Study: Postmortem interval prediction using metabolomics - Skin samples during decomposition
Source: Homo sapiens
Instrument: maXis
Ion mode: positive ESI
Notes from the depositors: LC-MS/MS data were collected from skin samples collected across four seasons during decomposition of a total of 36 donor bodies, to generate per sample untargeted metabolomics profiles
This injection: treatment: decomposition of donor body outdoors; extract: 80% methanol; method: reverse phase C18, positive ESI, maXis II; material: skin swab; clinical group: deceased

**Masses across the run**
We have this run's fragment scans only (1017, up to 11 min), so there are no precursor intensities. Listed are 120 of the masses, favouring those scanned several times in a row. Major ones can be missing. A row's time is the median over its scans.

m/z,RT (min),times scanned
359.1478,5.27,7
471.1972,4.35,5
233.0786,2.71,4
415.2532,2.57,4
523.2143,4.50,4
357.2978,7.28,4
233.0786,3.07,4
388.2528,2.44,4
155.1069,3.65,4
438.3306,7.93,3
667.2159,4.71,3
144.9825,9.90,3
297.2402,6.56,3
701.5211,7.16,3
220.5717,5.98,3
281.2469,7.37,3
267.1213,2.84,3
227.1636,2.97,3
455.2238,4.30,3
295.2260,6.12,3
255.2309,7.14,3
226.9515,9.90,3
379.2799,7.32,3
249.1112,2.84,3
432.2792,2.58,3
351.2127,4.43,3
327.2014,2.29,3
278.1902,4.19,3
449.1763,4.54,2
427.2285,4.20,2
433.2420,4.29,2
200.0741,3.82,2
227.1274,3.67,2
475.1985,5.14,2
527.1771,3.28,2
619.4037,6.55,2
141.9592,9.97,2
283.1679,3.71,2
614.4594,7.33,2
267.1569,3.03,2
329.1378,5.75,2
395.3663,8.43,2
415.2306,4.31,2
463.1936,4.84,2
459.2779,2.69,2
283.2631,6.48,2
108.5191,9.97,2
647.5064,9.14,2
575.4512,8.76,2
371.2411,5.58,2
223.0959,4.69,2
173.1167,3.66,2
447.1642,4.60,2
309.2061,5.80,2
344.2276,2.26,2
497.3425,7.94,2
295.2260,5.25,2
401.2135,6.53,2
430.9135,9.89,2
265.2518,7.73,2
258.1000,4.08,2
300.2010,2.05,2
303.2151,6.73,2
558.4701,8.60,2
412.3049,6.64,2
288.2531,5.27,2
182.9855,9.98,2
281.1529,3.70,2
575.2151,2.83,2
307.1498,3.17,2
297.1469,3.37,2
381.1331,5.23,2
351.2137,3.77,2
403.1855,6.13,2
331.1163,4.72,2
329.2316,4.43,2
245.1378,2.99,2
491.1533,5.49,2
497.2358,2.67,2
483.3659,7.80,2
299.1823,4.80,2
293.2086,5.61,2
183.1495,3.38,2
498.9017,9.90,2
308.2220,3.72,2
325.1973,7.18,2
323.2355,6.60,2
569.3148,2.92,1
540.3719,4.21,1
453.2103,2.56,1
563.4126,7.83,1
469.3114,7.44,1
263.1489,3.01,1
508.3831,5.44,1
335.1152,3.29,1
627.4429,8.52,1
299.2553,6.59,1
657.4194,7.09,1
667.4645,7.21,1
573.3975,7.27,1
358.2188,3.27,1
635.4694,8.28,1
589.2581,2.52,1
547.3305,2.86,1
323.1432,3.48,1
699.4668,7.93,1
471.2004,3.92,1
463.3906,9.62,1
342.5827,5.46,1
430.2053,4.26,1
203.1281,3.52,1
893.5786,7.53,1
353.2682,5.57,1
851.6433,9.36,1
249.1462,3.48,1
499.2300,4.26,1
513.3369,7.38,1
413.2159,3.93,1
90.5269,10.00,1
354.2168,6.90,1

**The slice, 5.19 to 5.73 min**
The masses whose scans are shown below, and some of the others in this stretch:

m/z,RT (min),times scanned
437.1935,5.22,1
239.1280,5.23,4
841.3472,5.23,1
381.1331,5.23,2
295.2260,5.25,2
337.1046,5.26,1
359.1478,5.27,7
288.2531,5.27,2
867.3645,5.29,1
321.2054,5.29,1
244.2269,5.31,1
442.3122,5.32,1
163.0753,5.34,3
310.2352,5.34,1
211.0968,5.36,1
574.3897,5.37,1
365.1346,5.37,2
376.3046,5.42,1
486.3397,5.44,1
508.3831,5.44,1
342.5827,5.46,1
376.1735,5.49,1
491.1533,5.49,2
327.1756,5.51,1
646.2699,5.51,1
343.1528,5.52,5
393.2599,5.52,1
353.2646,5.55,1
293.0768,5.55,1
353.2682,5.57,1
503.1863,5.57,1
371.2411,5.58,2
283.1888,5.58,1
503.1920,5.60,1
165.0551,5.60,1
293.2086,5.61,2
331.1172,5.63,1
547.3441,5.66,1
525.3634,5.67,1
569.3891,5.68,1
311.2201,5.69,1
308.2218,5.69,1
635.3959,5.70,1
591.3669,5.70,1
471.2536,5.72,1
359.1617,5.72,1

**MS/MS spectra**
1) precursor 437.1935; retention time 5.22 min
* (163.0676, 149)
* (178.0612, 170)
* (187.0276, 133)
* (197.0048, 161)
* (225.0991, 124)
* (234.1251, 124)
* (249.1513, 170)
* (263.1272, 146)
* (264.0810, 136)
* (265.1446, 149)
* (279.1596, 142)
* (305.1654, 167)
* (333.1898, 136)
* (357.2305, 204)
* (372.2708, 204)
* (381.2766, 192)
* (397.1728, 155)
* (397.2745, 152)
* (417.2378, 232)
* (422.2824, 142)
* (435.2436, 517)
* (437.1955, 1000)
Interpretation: Tentative composition C24H30NaO6+. Another ion of the same compound would help confirm this. Much of the strong signal is not assigned to this ion.

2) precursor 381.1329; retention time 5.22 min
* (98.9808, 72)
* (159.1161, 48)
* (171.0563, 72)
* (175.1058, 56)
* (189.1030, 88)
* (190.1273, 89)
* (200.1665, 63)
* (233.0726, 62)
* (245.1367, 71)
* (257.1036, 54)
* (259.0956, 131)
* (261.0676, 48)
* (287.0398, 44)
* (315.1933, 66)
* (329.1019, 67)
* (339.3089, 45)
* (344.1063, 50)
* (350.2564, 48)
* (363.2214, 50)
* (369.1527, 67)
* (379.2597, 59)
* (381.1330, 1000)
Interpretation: Tentative composition C20H22NaO6+. Another ion of the same compound would help confirm this.

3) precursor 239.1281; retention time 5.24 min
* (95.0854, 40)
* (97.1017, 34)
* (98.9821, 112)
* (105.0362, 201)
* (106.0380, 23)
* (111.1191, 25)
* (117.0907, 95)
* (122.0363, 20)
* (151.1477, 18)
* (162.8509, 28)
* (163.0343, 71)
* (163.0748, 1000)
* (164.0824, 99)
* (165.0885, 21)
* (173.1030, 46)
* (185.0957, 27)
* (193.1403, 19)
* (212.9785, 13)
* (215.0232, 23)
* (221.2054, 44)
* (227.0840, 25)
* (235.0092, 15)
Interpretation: Likely formula C13H18O4 ([M+H]+, ion C13H19O4+). Class: Benzene and substituted derivatives. This scan alone may not settle the call.
Ranked candidates for C13H18O4 [M+H]+: 1-(2-hydroxypropoxy)propan-2-yl benzoate, CC(O)COCC(C)OC(=O)c1ccccc1, p=0.17; 1-(1-hydroxypropan-2-yloxy)propan-2-yl benzoate, CC(CO)OCC(C)OC(=O)c1ccccc1, p=0.08; 2-(2-hydroxypropoxy)propyl benzoate, CC(O)COC(C)COC(=O)c1ccccc1, p=0.08; 3-(3-hydroxypropoxy)propyl benzoate, O=C(OCCCOCCCO)c1ccccc1, p=0.05; 2-(1-hydroxypropan-2-yloxy)propyl benzoate, CC(CO)OC(C)COC(=O)c1ccccc1, p=0.04; something else, p=0.58
Peak formulas, by exact mass: 163.0748: C10H11O2+ (C3H8O2 lost); 117.0907: C6H13O2+; 95.0854: C7H11+

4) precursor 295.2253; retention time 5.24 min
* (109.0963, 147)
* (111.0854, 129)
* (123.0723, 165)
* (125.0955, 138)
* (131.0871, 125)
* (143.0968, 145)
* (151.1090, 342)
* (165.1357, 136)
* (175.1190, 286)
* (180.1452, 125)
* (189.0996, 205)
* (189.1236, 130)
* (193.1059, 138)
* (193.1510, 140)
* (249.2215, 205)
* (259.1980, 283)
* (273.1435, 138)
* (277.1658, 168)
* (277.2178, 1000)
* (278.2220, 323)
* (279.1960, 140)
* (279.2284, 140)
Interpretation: Losses from the precursor: H2O to 277.2178, CH2O2 to 249.2215.

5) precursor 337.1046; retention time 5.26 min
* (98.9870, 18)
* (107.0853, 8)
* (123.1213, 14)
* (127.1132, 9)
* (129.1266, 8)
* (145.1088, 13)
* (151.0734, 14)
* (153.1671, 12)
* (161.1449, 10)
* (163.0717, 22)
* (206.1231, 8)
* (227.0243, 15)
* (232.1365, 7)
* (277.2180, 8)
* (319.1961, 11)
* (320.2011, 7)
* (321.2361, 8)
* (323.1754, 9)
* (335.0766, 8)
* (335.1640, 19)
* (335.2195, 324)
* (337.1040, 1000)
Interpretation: Tentative composition C18H18NaO5+. Another ion of the same compound would help confirm this.

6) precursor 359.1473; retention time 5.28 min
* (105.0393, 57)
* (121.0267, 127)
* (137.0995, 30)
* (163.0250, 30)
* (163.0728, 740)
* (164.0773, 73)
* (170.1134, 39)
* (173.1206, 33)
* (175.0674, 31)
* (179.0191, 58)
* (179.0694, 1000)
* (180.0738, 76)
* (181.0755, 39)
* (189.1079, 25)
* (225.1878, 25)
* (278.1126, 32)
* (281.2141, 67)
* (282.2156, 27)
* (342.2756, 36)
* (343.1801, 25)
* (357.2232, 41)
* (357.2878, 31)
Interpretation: Likely formula C20H22O6 ([M+H]+, ion C20H23O6+). This scan alone may not settle the call.
Peak formulas, by exact mass: 179.0694: C10H11O3+; 121.0267: C7H5O2+

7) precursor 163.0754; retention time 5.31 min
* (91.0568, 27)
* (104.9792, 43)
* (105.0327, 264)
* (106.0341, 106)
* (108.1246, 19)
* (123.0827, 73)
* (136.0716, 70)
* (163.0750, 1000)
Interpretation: Composition C10H11O2+; not identified further. This scan alone may not settle the call.

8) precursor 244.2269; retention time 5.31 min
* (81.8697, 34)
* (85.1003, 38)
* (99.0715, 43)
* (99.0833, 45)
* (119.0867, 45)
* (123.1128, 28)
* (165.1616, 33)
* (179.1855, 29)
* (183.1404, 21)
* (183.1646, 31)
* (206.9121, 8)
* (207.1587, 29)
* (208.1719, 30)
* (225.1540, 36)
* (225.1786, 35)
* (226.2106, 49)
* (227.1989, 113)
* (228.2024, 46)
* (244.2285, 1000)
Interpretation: Tentative composition C14H30NO2+.

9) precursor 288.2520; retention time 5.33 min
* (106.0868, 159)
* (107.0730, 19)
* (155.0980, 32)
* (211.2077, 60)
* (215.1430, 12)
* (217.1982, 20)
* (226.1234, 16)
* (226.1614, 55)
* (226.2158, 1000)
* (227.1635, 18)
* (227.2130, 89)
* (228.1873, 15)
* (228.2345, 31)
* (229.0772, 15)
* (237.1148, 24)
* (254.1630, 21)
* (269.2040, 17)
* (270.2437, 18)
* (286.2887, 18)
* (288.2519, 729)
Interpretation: Tentatively N-[2-(2-hydroxyethoxy)ethyl]dodecanamide, CCCCCCCCCCCC(=O)NCCOCCO or a related isomer (C16H33NO3, [M+H]+). Class: Fatty Acyls.
Peak formulas, by exact mass: 288.2519: C16H34NO3+ precursor; 226.2158: C14H28NO+ (C2H6O2 lost); 211.2077: C14H27O+ (C2H7NO2 lost); 106.0868: C4H12NO2+

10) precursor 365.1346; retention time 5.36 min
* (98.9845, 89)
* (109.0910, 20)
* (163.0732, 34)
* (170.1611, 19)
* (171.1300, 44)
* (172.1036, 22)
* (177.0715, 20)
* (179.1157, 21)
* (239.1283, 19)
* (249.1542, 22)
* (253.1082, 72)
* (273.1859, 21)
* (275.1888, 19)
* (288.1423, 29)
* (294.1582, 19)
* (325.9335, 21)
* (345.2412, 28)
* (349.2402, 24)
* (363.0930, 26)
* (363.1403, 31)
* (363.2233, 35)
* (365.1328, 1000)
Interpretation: Composition C20H22NaO5+; not identified further. Another ion of the same compound would help confirm this.

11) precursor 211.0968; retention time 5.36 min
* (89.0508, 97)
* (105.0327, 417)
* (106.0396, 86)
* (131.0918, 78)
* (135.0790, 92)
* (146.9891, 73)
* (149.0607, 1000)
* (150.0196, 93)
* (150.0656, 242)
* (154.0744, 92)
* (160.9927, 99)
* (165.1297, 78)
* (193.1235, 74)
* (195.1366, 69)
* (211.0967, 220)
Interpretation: Likely 2-(2-Hydroxyethoxy)ethyl benzoate, O=C(OCCOCCO)c1ccccc1 (C11H14O4, [M+H]+). Class: Benzene and substituted derivatives. This scan alone may not settle the call.
Ranked candidates for C11H14O4 [M+H]+: 2-(2-Hydroxyethoxy)ethyl benzoate, O=C(OCCOCCO)c1ccccc1, p=0.77; something else, p=0.23
Peak formulas, by exact mass: 211.0967: C11H15O4+ precursor; 149.0607: C9H9O2+ (piece *CCOC(=O)c1ccccc1); 135.0790: C9H11O+ (C2H4O3 lost); 105.0327: C7H5O+ benzoyl

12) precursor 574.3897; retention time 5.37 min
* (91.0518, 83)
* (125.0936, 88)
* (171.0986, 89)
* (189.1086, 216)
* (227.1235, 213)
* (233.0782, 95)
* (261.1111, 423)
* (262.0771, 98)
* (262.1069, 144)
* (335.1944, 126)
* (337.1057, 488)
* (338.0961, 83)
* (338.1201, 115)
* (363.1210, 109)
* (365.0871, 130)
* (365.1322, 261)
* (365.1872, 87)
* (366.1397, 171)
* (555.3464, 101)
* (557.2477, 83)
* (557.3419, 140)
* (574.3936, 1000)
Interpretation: Unknown.

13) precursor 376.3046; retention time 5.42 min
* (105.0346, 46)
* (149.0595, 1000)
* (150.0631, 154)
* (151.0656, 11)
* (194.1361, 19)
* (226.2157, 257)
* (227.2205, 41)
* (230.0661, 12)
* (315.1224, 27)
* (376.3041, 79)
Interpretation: Tentatively CCCCCCCCCCCC(=O)NCCOCCOCCOCCO or a related isomer (C20H41NO5, [M+H]+). Class: Carboxylic acids and derivatives. This scan alone may not settle the call.
Peak formulas, by exact mass: 376.3041: C20H42NO5+ precursor; 226.2157: C14H28NO+; 149.0595: C9H9O2+; 105.0346: C7H5O+

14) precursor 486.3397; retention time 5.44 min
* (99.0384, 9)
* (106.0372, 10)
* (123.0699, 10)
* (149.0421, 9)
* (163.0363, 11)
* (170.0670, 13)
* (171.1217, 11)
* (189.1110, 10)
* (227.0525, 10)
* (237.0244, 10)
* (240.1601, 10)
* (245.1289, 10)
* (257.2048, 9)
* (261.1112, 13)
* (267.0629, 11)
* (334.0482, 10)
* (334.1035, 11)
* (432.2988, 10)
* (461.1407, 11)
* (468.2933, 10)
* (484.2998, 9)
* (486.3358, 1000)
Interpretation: Composition C24H49NNaO7+; not identified further. Another ion of the same compound would help confirm this.

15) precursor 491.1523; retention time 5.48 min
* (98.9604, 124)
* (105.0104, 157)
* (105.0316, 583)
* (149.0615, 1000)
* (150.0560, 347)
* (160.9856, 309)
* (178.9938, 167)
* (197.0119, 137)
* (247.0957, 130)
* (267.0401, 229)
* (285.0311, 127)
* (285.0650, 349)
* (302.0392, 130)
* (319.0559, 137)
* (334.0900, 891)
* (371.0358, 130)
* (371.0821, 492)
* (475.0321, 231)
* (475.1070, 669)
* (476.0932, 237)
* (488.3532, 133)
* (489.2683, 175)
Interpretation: Unknown.

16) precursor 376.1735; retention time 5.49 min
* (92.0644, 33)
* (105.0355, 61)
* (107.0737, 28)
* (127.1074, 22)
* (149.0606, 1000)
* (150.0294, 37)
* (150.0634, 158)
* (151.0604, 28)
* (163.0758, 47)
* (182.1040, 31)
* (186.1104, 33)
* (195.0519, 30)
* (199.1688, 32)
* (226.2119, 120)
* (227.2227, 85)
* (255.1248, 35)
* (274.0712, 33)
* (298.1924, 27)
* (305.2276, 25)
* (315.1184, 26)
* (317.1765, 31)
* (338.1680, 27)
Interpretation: Likely Triethylene glycol dibenzoate, O=C(OCCOCCOCCOC(=O)c1ccccc1)c1ccccc1 (C20H22O6, [M+NH4]+). Class: Benzene and substituted derivatives. This scan alone may not settle the call.
Ranked candidates for C20H22O6 [M+NH4]+: Triethylene glycol dibenzoate, O=C(OCCOCCOCCOC(=O)c1ccccc1)c1ccccc1, p=0.90; something else, p=0.10
Peak formulas, by exact mass: 163.0758: C10H11O2+; 149.0606: C9H9O2+ (piece *CCOC(=O)c1ccccc1)

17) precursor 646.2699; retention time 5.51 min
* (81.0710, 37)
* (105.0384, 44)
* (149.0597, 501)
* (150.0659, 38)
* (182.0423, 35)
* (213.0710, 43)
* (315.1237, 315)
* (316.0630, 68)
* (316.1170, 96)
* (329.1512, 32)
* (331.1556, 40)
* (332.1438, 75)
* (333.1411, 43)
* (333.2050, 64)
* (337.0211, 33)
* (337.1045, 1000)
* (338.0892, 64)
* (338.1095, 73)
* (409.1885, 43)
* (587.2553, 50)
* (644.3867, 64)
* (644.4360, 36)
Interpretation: Candidate ion formulas, none certain: C29H44NO15+ 0.33.

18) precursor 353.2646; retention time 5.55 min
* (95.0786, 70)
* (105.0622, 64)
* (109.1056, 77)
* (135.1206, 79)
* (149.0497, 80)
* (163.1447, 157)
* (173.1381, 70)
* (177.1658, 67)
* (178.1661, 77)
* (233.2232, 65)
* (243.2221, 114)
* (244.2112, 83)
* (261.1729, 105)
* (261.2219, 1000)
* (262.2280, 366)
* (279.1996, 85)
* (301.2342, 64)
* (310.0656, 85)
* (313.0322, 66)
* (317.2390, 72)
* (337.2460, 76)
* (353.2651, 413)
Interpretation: Likely formula C21H36O4 ([M+H]+, ion C21H37O4+). This scan alone may not settle the call.
Peak formulas, by exact mass: 353.2651: C21H37O4+ precursor; 301.2342: C17H33O4+ (C4H4 lost); 261.2219: C18H29O+ (C3H8O3 lost); 177.1658: C13H21+

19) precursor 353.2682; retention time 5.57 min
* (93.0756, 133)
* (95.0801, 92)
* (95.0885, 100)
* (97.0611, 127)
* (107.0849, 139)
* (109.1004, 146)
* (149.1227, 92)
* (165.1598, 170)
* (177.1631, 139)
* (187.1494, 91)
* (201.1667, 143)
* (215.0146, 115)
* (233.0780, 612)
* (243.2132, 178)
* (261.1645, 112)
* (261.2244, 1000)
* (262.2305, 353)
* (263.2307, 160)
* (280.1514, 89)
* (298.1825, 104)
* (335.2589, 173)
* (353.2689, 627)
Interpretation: Composition C21H37O4+; not identified further. Much of the strong signal is not assigned to this ion.

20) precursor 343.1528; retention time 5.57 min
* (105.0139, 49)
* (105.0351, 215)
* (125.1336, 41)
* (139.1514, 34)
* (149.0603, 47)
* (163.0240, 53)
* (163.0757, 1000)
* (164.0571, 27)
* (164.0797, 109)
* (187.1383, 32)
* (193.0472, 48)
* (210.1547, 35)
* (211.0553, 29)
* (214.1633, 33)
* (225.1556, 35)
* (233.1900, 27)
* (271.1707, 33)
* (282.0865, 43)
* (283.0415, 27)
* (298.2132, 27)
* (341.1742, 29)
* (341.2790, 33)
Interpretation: Likely Di(propylene glycol) dibenzoate, CC(COCC(C)OC(=O)c1ccccc1)OC(=O)c1ccccc1 (C20H22O5, [M+H]+). This scan alone may not settle the call.
Ranked candidates for C20H22O5 [M+H]+: Di(propylene glycol) dibenzoate, CC(COCC(C)OC(=O)c1ccccc1)OC(=O)c1ccccc1, p=0.74; 3-(3-benzoyloxypropoxy)propyl benzoate, O=C(OCCCOCCCOC(=O)c1ccccc1)c1ccccc1, p=0.05; 2-(2-benzoyloxypropoxy)propyl benzoate, CC(COC(=O)c1ccccc1)OCC(C)OC(=O)c1ccccc1, p=0.05; something else, p=0.16
Peak formulas, by exact mass: 163.0757: C10H11O2+ (piece *CC(C)OC(=O)c1ccccc1); 149.0603: C9H9O2+ (piece *C(C)OC(=O)c1ccccc1); 125.1336: C9H17+; 105.0351: C7H5O+ benzoyl

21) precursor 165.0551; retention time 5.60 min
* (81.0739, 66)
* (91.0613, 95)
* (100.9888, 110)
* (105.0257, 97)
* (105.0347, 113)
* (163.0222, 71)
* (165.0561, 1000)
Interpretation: Tentative composition C9H9O3+. This scan alone may not settle the call.

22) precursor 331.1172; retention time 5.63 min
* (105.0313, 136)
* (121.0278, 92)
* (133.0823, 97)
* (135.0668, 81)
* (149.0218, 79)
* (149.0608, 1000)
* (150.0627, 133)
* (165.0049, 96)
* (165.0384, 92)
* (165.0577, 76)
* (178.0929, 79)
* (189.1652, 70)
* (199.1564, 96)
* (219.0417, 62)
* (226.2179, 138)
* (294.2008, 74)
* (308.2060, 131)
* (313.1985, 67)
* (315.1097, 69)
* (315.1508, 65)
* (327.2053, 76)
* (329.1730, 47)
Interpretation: Likely formula C18H18O6 ([M+H]+, ion C18H19O6+). Class: Benzene and substituted derivatives. This scan alone may not settle the call.
Ranked candidates for C18H18O6 [M+H]+: O=C(OCCOCCOC(=O)c1ccc(O)cc1)c1ccccc1 (in silico), p=0.07; O=C(OCCOCCOC(=O)c1ccccc1O)c1ccccc1 (in silico), p=0.04; something else, p=0.89
Peak formulas, by exact mass: 165.0384: C5H9O6+; 149.0608: C9H9O2+; 149.0218: C8H5O3+; 135.0668: C5H11O4+; 121.0278: C7H5O2+

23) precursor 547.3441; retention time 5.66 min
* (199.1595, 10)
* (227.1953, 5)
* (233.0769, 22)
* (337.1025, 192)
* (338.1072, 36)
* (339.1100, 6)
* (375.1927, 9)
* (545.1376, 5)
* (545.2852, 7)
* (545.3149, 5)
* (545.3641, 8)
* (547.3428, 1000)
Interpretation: Composition C26H52NaO10+; not identified further. Another ion of the same compound would help confirm this.

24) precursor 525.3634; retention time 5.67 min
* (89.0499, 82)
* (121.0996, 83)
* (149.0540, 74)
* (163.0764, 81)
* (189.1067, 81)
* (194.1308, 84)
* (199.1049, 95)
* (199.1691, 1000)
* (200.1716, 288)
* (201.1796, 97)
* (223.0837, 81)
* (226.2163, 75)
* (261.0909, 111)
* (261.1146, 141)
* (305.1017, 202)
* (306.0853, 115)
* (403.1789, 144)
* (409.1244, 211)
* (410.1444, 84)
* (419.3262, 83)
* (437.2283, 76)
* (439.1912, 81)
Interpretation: Likely formula C26H52O10 ([M+H]+, ion C26H53O10+). Class: Fatty Acyls. This scan alone may not settle the call.
Ranked candidates for C26H52O10 [M+H]+: CCCCCCCCCC(=O)OCCOCCOCCOCCOCCOCCOCCOCCO, p=0.42; something else, p=0.58
Peak formulas, by exact mass: 261.1146: C15H17O4+; 223.0837: C8H15O7+; 199.1691: C12H23O2+; 163.0764: C10H11O2+; 121.0996: C9H13+

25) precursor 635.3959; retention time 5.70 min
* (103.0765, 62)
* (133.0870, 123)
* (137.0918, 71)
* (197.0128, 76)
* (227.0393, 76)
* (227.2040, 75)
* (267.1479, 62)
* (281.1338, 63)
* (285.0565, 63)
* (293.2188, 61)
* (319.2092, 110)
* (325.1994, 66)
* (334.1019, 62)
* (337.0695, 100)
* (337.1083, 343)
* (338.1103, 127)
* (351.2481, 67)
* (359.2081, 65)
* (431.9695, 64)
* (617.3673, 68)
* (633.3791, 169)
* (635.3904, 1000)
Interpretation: Tentative composition C30H60NaO12+. Another ion of the same compound would help confirm this.

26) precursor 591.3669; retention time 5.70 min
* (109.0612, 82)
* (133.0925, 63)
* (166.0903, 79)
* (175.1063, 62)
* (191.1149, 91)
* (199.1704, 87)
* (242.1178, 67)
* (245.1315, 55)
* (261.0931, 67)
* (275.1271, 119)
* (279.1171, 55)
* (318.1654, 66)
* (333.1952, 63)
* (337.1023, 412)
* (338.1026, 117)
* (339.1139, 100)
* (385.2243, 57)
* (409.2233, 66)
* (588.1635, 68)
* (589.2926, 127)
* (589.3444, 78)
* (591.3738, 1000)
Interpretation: Tentative composition C28H56NaO11+. Another ion of the same compound would help confirm this.

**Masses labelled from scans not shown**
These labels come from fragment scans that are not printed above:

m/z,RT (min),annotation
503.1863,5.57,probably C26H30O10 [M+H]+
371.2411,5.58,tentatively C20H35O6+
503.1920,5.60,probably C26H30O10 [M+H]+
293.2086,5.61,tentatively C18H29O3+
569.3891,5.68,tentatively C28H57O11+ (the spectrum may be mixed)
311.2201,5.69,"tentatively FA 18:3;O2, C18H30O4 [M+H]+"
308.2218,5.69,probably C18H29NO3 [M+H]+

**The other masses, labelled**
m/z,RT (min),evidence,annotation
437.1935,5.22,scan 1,tentatively C24H30NaO6+ (the spectrum may be mixed)
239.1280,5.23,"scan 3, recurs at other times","probably C13H18O4 [M+H]+ (perhaps background, or a peak's tail)"
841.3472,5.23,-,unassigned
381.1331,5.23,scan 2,tentatively C20H22NaO6+
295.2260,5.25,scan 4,unassigned
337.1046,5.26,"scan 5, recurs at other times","tentatively C18H18NaO5+ (perhaps background, or a peak's tail)"
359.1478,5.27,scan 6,probably C20H22O6 [M+H]+
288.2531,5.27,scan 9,"tentatively N-[2-(2-hydroxyethoxy)ethyl]dodecanamide or an isomer, C16H33NO3 [M+H]+, usually a lab contaminant"
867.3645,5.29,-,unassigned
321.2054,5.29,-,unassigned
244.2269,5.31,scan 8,tentatively C14H30NO2+
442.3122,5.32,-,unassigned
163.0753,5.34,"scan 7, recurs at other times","probably C10H11O2+ (perhaps background, or a peak's tail)"
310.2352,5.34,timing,"probably [M+Na]+ of the molecule that gives 288.2531 (tentatively N-[2-(2-hydroxyethoxy)ethyl]dodecanamide or an isomer), usually a lab contaminant"
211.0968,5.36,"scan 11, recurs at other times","likely 2-(2-Hydroxyethoxy)ethyl benzoate, C11H14O4 [M+H]+, usually a lab contaminant (perhaps background, or a peak's tail)"
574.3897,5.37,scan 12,unassigned
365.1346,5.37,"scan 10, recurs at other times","probably C20H22NaO5+ (perhaps background, or a peak's tail)"
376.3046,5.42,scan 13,"tentatively CCCCCCCCCCCC(=O)NCCOCCOCCOCCO or an isomer, C20H41NO5 [M+H]+, usually a lab contaminant"
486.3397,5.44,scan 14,probably C24H49NNaO7+
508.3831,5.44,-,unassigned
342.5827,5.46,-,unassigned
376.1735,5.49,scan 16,"likely Triethylene glycol dibenzoate, C20H22O6 [M+NH4]+, usually a lab contaminant"
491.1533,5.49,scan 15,unassigned
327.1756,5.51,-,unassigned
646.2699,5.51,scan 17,unassigned
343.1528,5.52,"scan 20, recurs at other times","likely Di(propylene glycol) dibenzoate, C20H22O5 [M+H]+, usually a lab contaminant (perhaps background, or a peak's tail)"
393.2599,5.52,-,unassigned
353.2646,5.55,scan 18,probably C21H36O4 [M+H]+
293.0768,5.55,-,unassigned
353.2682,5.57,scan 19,probably C21H37O4+ (the spectrum may be mixed)
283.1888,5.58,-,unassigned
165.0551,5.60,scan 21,tentatively C9H9O3+
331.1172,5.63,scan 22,probably C18H18O6 [M+H]+
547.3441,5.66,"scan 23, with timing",probably [M+Na]+ of the molecule that gives 525.3634 (C26H52O10)
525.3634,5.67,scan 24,probably C26H52O10 [M+H]+
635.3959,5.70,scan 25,tentatively C30H60NaO12+
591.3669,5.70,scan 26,tentatively C28H56NaO11+
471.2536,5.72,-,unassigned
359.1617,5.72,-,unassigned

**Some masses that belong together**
- At 5.27 min, 2 masses probably come from one molecule, tentatively N-[2-(2-hydroxyethoxy)ethyl]dodecanamide or an isomer (C16H33NO3), usually a lab contaminant: 288.2531 [M+H]+ and 310.2352 [M+Na]+.
- At 5.67 min, 2 masses probably come from one molecule, C26H52O10: 525.3634 [M+H]+ and 547.3441 [M+Na]+.